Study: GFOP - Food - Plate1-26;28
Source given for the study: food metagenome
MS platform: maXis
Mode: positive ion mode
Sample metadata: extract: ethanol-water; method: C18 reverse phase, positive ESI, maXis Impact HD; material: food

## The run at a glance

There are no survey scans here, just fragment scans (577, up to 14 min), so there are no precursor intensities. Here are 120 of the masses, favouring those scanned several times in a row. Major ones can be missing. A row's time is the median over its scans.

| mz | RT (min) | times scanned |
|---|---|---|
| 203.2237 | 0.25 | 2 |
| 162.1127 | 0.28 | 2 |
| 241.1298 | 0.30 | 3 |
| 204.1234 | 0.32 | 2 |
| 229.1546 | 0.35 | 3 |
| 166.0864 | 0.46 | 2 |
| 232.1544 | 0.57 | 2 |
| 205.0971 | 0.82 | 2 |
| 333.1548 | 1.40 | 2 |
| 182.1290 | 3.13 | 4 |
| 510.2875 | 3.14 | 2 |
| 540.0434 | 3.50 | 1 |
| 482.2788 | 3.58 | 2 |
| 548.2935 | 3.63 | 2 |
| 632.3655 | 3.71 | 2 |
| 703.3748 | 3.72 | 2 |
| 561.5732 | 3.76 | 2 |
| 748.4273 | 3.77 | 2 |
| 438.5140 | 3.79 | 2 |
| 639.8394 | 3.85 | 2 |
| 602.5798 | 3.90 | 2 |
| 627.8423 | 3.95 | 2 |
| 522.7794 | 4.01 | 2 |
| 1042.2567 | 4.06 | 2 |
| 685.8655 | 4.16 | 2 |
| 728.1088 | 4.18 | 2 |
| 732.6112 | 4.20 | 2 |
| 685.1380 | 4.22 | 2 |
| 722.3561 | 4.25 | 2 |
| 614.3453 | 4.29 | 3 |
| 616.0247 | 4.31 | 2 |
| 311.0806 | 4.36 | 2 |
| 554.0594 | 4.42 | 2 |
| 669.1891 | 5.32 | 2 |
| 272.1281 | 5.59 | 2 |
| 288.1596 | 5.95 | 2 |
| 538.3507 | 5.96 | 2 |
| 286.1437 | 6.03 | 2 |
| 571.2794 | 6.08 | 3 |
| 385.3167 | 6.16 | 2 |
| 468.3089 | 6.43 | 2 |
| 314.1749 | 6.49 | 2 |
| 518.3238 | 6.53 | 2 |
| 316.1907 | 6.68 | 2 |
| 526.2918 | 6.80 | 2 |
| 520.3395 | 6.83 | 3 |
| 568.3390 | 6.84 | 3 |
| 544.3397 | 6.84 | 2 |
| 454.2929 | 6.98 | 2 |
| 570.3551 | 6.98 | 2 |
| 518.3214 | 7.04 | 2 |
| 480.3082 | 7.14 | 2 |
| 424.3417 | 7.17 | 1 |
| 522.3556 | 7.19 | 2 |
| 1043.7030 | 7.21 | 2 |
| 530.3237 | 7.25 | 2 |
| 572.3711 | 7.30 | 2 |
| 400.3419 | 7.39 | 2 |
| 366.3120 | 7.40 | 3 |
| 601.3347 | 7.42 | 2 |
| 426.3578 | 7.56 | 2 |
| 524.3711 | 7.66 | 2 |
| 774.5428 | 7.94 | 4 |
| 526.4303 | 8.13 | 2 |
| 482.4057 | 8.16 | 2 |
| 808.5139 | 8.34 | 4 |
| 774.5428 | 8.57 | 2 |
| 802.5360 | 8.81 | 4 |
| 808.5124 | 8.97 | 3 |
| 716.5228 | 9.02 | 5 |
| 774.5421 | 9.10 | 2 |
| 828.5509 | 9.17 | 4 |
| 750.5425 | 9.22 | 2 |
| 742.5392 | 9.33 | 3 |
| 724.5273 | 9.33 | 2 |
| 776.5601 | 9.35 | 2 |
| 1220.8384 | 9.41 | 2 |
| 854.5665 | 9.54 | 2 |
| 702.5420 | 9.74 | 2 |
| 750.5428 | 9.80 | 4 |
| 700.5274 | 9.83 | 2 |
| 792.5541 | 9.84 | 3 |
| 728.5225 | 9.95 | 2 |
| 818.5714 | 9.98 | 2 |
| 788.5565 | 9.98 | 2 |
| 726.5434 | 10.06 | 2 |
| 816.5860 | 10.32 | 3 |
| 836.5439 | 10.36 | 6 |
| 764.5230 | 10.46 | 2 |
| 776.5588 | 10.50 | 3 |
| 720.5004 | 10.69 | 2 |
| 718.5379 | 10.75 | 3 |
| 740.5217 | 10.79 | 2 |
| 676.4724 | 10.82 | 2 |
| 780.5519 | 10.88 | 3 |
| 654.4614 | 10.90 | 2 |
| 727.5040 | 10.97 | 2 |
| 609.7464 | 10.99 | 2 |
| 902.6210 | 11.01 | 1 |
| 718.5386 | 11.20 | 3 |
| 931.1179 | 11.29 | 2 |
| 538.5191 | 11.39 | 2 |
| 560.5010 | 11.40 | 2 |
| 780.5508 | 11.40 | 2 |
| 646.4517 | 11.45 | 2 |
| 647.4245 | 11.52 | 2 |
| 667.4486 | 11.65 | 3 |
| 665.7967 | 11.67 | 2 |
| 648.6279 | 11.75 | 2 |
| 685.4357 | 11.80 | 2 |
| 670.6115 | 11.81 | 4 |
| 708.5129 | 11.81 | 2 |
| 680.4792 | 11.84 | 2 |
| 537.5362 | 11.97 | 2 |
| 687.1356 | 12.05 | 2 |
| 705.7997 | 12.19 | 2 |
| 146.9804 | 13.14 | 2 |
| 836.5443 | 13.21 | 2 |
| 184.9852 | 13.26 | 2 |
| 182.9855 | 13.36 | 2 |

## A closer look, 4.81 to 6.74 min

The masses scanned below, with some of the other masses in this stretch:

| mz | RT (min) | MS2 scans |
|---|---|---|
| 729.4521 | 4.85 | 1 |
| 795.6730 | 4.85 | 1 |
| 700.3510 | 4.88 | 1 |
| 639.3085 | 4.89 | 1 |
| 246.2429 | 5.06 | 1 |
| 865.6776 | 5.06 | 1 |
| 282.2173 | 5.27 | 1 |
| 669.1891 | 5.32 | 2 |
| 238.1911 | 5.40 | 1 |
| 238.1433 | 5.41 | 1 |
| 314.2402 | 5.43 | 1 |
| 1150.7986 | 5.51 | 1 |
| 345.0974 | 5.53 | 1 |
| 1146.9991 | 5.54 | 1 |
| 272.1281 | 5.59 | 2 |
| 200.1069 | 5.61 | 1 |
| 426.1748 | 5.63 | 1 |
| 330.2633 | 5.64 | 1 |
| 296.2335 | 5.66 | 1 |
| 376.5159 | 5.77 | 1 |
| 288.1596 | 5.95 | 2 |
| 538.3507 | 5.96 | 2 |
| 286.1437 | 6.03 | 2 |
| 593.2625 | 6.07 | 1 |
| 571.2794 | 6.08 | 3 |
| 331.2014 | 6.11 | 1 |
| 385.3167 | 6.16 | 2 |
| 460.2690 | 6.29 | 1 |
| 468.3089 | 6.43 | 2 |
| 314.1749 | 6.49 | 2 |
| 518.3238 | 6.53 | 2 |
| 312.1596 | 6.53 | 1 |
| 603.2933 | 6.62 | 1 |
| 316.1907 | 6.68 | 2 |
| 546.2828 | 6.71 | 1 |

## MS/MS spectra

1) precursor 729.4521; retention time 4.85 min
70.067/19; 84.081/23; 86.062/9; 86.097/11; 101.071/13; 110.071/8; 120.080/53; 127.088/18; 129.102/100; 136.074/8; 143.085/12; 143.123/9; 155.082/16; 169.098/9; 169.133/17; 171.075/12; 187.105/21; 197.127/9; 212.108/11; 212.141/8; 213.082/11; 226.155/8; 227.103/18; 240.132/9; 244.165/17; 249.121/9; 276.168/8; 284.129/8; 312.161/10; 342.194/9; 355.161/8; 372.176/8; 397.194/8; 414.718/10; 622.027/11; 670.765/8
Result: By mass alone: 129.102 C6H13N2O+, 120.080 C8H10N+, 110.071 C5H8N3+, 101.071 C4H9N2O+, 86.097 C5H12N+, 84.081 C5H10N+. No confident formula. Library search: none.

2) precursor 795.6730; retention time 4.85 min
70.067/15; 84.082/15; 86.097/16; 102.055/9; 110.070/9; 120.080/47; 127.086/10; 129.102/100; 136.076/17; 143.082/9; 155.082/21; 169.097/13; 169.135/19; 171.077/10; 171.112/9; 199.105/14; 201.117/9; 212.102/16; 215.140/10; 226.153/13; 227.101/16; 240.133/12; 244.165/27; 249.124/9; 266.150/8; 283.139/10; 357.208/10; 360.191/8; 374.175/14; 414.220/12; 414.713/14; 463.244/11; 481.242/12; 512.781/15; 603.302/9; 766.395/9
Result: By mass alone: 169.097 C8H13N2O2+, 155.082 C7H11N2O2+, 143.082 C6H11N2O2+, 102.055 C4H8NO2+, 86.097 C5H12N+. No confident formula. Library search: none.

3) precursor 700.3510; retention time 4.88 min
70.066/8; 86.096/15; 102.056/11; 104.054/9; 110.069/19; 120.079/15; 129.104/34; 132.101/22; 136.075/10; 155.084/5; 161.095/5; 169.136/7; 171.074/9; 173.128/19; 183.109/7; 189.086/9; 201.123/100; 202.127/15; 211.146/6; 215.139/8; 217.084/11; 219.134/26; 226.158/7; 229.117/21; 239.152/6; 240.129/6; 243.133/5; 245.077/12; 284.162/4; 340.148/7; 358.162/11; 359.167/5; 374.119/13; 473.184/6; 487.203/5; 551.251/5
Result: Ion formula probably C30H50N7O12+. Estimated probability 0.52.
Peak assignments: m/z 86.096 C5H12N+ | m/z 102.056 C4H8NO2+ | m/z 132.101 C6H14NO2+ | m/z 136.075 C8H10NO+ | m/z 173.128 C8H17N2O2+ | m/z 183.109 C4H15N4O4+ | m/z 189.086 C7H13N2O4+ | m/z 201.123 C9H17N2O3+ | m/z 215.139 C10H19N2O3+ | m/z 217.084 C9H9N6O+ | m/z 219.134 C9H19N2O4+ | m/z 229.117 C8H15N5O3+• | m/z 240.129 C6H18N5O5+ | m/z 243.133 C11H19N2O4+ | m/z 284.162 C14H18N7+ | m/z 473.184 C14H29N6O12+ | m/z 487.203 C20H31N4O10+

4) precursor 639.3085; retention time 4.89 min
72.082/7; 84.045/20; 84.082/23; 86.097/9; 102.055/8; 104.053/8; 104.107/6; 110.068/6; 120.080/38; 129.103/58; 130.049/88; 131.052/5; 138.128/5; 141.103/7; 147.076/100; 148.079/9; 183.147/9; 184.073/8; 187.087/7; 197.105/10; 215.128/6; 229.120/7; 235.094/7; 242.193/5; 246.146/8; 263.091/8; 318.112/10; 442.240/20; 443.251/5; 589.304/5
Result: By mass alone: 138.128 C9H16N+, 130.049 C5H8NO3+, 129.103 C6H13N2O+, 120.080 C8H10N+, 104.107 C5H14NO+, 102.055 C4H8NO2+, 86.097 C5H12N+, 84.045 C4H6NO+. No confident formula. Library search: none.

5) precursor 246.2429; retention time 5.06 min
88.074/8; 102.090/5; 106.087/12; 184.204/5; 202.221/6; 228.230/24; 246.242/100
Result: The ion is C14H32NO2+. A better scan would help confirm this.

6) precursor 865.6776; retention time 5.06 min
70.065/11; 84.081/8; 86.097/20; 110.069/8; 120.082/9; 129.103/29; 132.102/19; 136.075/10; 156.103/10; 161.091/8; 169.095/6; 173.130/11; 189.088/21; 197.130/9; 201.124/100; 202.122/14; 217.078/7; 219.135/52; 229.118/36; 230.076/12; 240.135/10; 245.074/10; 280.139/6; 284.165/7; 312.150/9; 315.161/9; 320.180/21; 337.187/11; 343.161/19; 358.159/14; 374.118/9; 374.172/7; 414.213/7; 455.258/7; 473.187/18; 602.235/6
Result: By mass alone: 129.103 C6H13N2O+, 86.097 C5H12N+, 84.081 C5H10N+, 70.065 C4H8N+. No confident formula. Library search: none.

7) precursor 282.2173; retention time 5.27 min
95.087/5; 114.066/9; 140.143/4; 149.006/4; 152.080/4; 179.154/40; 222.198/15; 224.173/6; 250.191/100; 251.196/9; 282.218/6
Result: Ion C15H28N3O2+, likely [M+H]+ of C15H27N3O2; structure open. Estimated probability 0.82.
Peak assignments: m/z 114.066 C4H8N3O+ | m/z 179.154 C11H19N2+ | m/z 250.191 C14H24N3O+ | m/z 282.218 C15H28N3O2+ (precursor)

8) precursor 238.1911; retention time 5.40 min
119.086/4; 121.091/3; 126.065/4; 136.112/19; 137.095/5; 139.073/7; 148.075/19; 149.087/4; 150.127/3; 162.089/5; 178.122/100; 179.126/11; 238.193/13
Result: By mass alone: 136.112 C9H14N+. Tentative formulas, best first: C13H24N3O+, score 0.45. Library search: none.

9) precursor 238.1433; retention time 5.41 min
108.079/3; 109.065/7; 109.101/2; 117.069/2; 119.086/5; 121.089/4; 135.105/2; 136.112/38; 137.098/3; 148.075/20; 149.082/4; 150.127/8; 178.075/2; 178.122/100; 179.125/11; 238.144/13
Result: Ion C13H20NO3+, likely [M+H]+ of C13H19NO3; structure open. Estimated probability 0.89.
Peak assignments: m/z 109.065 C7H9O+ | m/z 119.086 C9H11+ | m/z 136.112 C9H14N+ | m/z 148.075 C9H10NO+ | m/z 178.122 C11H16NO+ | m/z 238.144 C13H20NO3+ (precursor)

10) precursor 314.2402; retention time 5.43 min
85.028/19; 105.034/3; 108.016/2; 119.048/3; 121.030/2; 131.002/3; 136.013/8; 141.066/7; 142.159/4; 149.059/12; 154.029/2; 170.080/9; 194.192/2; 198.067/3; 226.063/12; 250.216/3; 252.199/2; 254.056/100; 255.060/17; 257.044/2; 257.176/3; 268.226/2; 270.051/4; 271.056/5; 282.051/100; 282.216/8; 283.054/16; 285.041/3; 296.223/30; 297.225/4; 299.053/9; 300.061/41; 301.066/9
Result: By mass alone: 85.028 C4H5O2+. No confident formula. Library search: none.

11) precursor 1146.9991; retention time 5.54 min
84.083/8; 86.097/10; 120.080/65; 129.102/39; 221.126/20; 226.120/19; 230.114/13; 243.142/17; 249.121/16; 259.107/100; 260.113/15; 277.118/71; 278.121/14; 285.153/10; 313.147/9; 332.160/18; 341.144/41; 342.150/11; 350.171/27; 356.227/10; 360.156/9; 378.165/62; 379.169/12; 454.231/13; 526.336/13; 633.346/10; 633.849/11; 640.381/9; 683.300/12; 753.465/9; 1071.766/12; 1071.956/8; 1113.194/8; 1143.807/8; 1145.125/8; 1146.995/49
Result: By mass alone: 120.080 C8H10N+, 86.097 C5H12N+. No confident formula. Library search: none.

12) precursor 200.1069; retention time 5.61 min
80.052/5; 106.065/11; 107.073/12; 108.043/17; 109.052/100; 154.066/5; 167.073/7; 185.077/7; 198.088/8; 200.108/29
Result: [M+H]+ of C13H13NO; a weak lead is 3-(4-methylanilino)phenol, Cc1ccc(Nc2cccc(O)c2)cc1 or something close to it. Estimated probability 0.50. Likely class: Benzene and substituted derivatives.
Peak assignments: m/z 106.065 C7H8N+ | m/z 107.073 C7H9N+• | m/z 109.052 C6H7NO+• | m/z 200.108 C13H14NO+ (precursor)

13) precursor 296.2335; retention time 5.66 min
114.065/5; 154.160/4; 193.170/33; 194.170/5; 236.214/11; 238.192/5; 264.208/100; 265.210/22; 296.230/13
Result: Losses from the precursor: CH4O to 264.208. Tentative formulas, best first: C16H30N3O2+, score 0.56. If right, neutral C16H29N3O2, [M+H]+. If C16H30N3O2+: peaks explained: 264.208 C15H26N3O+, 238.192 C13H24N3O+, 193.170 C12H21N2+. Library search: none.

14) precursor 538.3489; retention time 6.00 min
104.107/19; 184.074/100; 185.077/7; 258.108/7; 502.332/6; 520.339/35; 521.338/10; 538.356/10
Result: Ion formula probably C26H53NO8P+. A better scan would help confirm this. Estimated probability 0.55.
Peak assignments: m/z 104.107 C5H14NO+ | m/z 184.074 C5H15NO4P+ | m/z 520.339 C26H51NO7P+ | m/z 538.356 C26H53NO8P+ (precursor)

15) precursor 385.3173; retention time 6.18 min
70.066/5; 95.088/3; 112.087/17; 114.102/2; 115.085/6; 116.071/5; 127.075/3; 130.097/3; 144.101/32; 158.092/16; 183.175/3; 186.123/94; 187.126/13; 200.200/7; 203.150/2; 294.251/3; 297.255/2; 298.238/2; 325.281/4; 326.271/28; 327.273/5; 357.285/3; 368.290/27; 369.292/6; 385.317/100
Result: [M+H]+ of C20H40N4O3; probably Ethyl lauroyl arginate, CCCCCCCCCCCC(=O)NC(CCCN=C(N)N)C(=O)OCC or a near isomer. Estimated probability 0.79. Likely class: Carboxylic acids and derivatives.
Peak assignments: m/z 112.087 C5H10N3+ | m/z 116.071 C5H10NO2+ | m/z 158.092 C6H12N3O2+ | m/z 186.123 C8H16N3O2+ | m/z 200.200 C12H26NO+ | m/z 368.290 C20H38N3O3+ | m/z 385.317 C20H41N4O3+ (precursor)

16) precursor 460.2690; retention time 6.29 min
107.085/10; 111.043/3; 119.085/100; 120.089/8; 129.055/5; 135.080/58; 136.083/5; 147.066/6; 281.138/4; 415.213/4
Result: Ion formula probably C26H38NO6+. A better scan would help confirm this. Estimated probability 0.70.
Peak assignments: m/z 107.085 C8H11+ | m/z 119.085 C9H11+ | m/z 129.055 C6H9O3+ | m/z 135.080 C9H11O+

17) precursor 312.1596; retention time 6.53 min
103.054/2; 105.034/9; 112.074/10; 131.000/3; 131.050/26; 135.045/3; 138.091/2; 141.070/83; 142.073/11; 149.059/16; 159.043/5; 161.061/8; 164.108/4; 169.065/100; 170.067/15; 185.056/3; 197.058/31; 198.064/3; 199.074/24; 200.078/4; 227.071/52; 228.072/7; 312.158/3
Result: The ion is C19H22NO3+. Estimated probability 0.98. Likely class: Benzodioxoles. A better scan would help confirm this.
Peak assignments: m/z 105.034 C7H5O+ | m/z 131.050 C9H7O+ | m/z 141.070 C11H9+ | m/z 161.061 C10H9O2+ | m/z 164.108 C10H14NO+ | m/z 169.065 C12H9O+ | m/z 227.071 C14H11O3+ | m/z 312.158 C19H22NO3+ (precursor)

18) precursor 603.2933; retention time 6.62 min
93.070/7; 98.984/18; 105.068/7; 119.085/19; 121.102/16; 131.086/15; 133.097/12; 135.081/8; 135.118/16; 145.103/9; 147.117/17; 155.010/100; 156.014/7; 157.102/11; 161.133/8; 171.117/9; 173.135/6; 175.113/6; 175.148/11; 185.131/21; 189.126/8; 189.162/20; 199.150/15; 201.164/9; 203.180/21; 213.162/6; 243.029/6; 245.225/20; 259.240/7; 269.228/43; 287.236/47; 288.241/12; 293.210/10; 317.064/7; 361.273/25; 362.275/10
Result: Ion formula probably C29H48O11P+. Estimated probability 0.73.
Peak assignments: m/z 93.070 C7H9+ | m/z 98.984 H4O4P+ | m/z 119.085 C9H11+ | m/z 121.102 C9H13+ | m/z 131.086 C10H11+ | m/z 135.081 C9H11O+ | m/z 147.117 C11H15+ | m/z 155.010 C3H8O5P+ | m/z 161.133 C12H17+ | m/z 171.117 C13H15+ | m/z 175.148 C13H19+ | m/z 189.126 C13H17O+ | m/z 201.164 C15H21+ | m/z 203.180 C15H23+ | m/z 243.029 C13H7O5+ | m/z 287.236 C20H31O+ | m/z 317.064 C9H18O10P+ | m/z 361.273 C23H37O3+

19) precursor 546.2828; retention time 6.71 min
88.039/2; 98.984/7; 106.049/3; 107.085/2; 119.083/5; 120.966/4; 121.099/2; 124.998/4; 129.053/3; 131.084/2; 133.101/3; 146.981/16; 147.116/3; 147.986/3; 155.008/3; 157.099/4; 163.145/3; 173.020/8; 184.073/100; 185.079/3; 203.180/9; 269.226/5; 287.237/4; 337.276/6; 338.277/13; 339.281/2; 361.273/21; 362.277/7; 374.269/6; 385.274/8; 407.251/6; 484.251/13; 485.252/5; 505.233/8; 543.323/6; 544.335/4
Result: Ion C26H45NO9P+, likely [M+H]+ of C26H44NO9P; structure open. Estimated probability 0.87. Likely class: Glycerophospholipids.
Peak assignments: m/z 98.984 H4O4P+ | m/z 184.073 C5H15NO4P+ | m/z 269.226 C20H29+ | m/z 287.237 C20H31O+ | m/z 361.273 C23H37O3+ | m/z 374.269 C23H36NO3+ | m/z 385.274 C25H37O3+

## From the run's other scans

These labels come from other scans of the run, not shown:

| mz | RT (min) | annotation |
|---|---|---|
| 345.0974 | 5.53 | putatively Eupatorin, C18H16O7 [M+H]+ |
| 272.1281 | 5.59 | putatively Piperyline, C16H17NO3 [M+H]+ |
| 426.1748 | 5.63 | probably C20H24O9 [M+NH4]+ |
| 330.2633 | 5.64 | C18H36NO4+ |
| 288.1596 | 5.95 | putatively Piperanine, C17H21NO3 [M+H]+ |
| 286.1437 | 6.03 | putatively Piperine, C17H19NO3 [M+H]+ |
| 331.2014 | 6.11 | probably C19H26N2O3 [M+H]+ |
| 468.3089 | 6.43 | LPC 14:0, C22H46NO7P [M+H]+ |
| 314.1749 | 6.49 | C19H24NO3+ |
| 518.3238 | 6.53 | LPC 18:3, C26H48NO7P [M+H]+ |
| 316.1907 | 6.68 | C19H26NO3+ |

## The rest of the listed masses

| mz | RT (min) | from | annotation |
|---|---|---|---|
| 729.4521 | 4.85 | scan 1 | unknown |
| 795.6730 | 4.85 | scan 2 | unknown |
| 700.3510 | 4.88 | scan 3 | tentatively C30H50N7O12+ |
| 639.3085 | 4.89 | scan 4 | unknown |
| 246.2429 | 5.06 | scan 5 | probably C14H32NO2+ |
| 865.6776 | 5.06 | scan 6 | unknown |
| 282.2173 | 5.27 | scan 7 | probably C15H27N3O2 [M+H]+ |
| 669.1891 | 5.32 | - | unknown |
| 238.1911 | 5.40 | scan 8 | unknown |
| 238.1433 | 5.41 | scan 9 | probably C13H19NO3 [M+H]+ |
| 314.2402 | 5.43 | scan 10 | unknown |
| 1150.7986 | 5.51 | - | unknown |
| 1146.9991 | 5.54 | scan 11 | unknown |
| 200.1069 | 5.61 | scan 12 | tentatively 3-(4-methylanilino)phenol or an isomer, C13H13NO [M+H]+ |
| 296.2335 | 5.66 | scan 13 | unknown |
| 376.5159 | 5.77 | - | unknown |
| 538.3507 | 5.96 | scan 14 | tentatively C26H53NO8P+ |
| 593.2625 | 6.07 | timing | probably [2M+Na]+ of the molecule that gives 286.1437 (putatively Piperine) |
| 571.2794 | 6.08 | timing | probably [2M+H]+ of the molecule that gives 286.1437 (putatively Piperine) |
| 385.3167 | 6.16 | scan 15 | likely Ethyl lauroyl arginate or an isomer, C20H40N4O3 [M+H]+ |
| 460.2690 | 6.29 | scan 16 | tentatively C26H38NO6+ |
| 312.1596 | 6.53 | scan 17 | probably C19H22NO3+ |
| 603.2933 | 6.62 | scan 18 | tentatively C29H48O11P+ |
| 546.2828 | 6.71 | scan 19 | probably C26H44NO9P [M+H]+ |

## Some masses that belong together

- At 6.03 min, 3 masses probably come from one molecule, putatively Piperine (C17H19NO3): 286.1437 [M+H]+, 571.2794 [2M+H]+ and 593.2625 [2M+Na]+.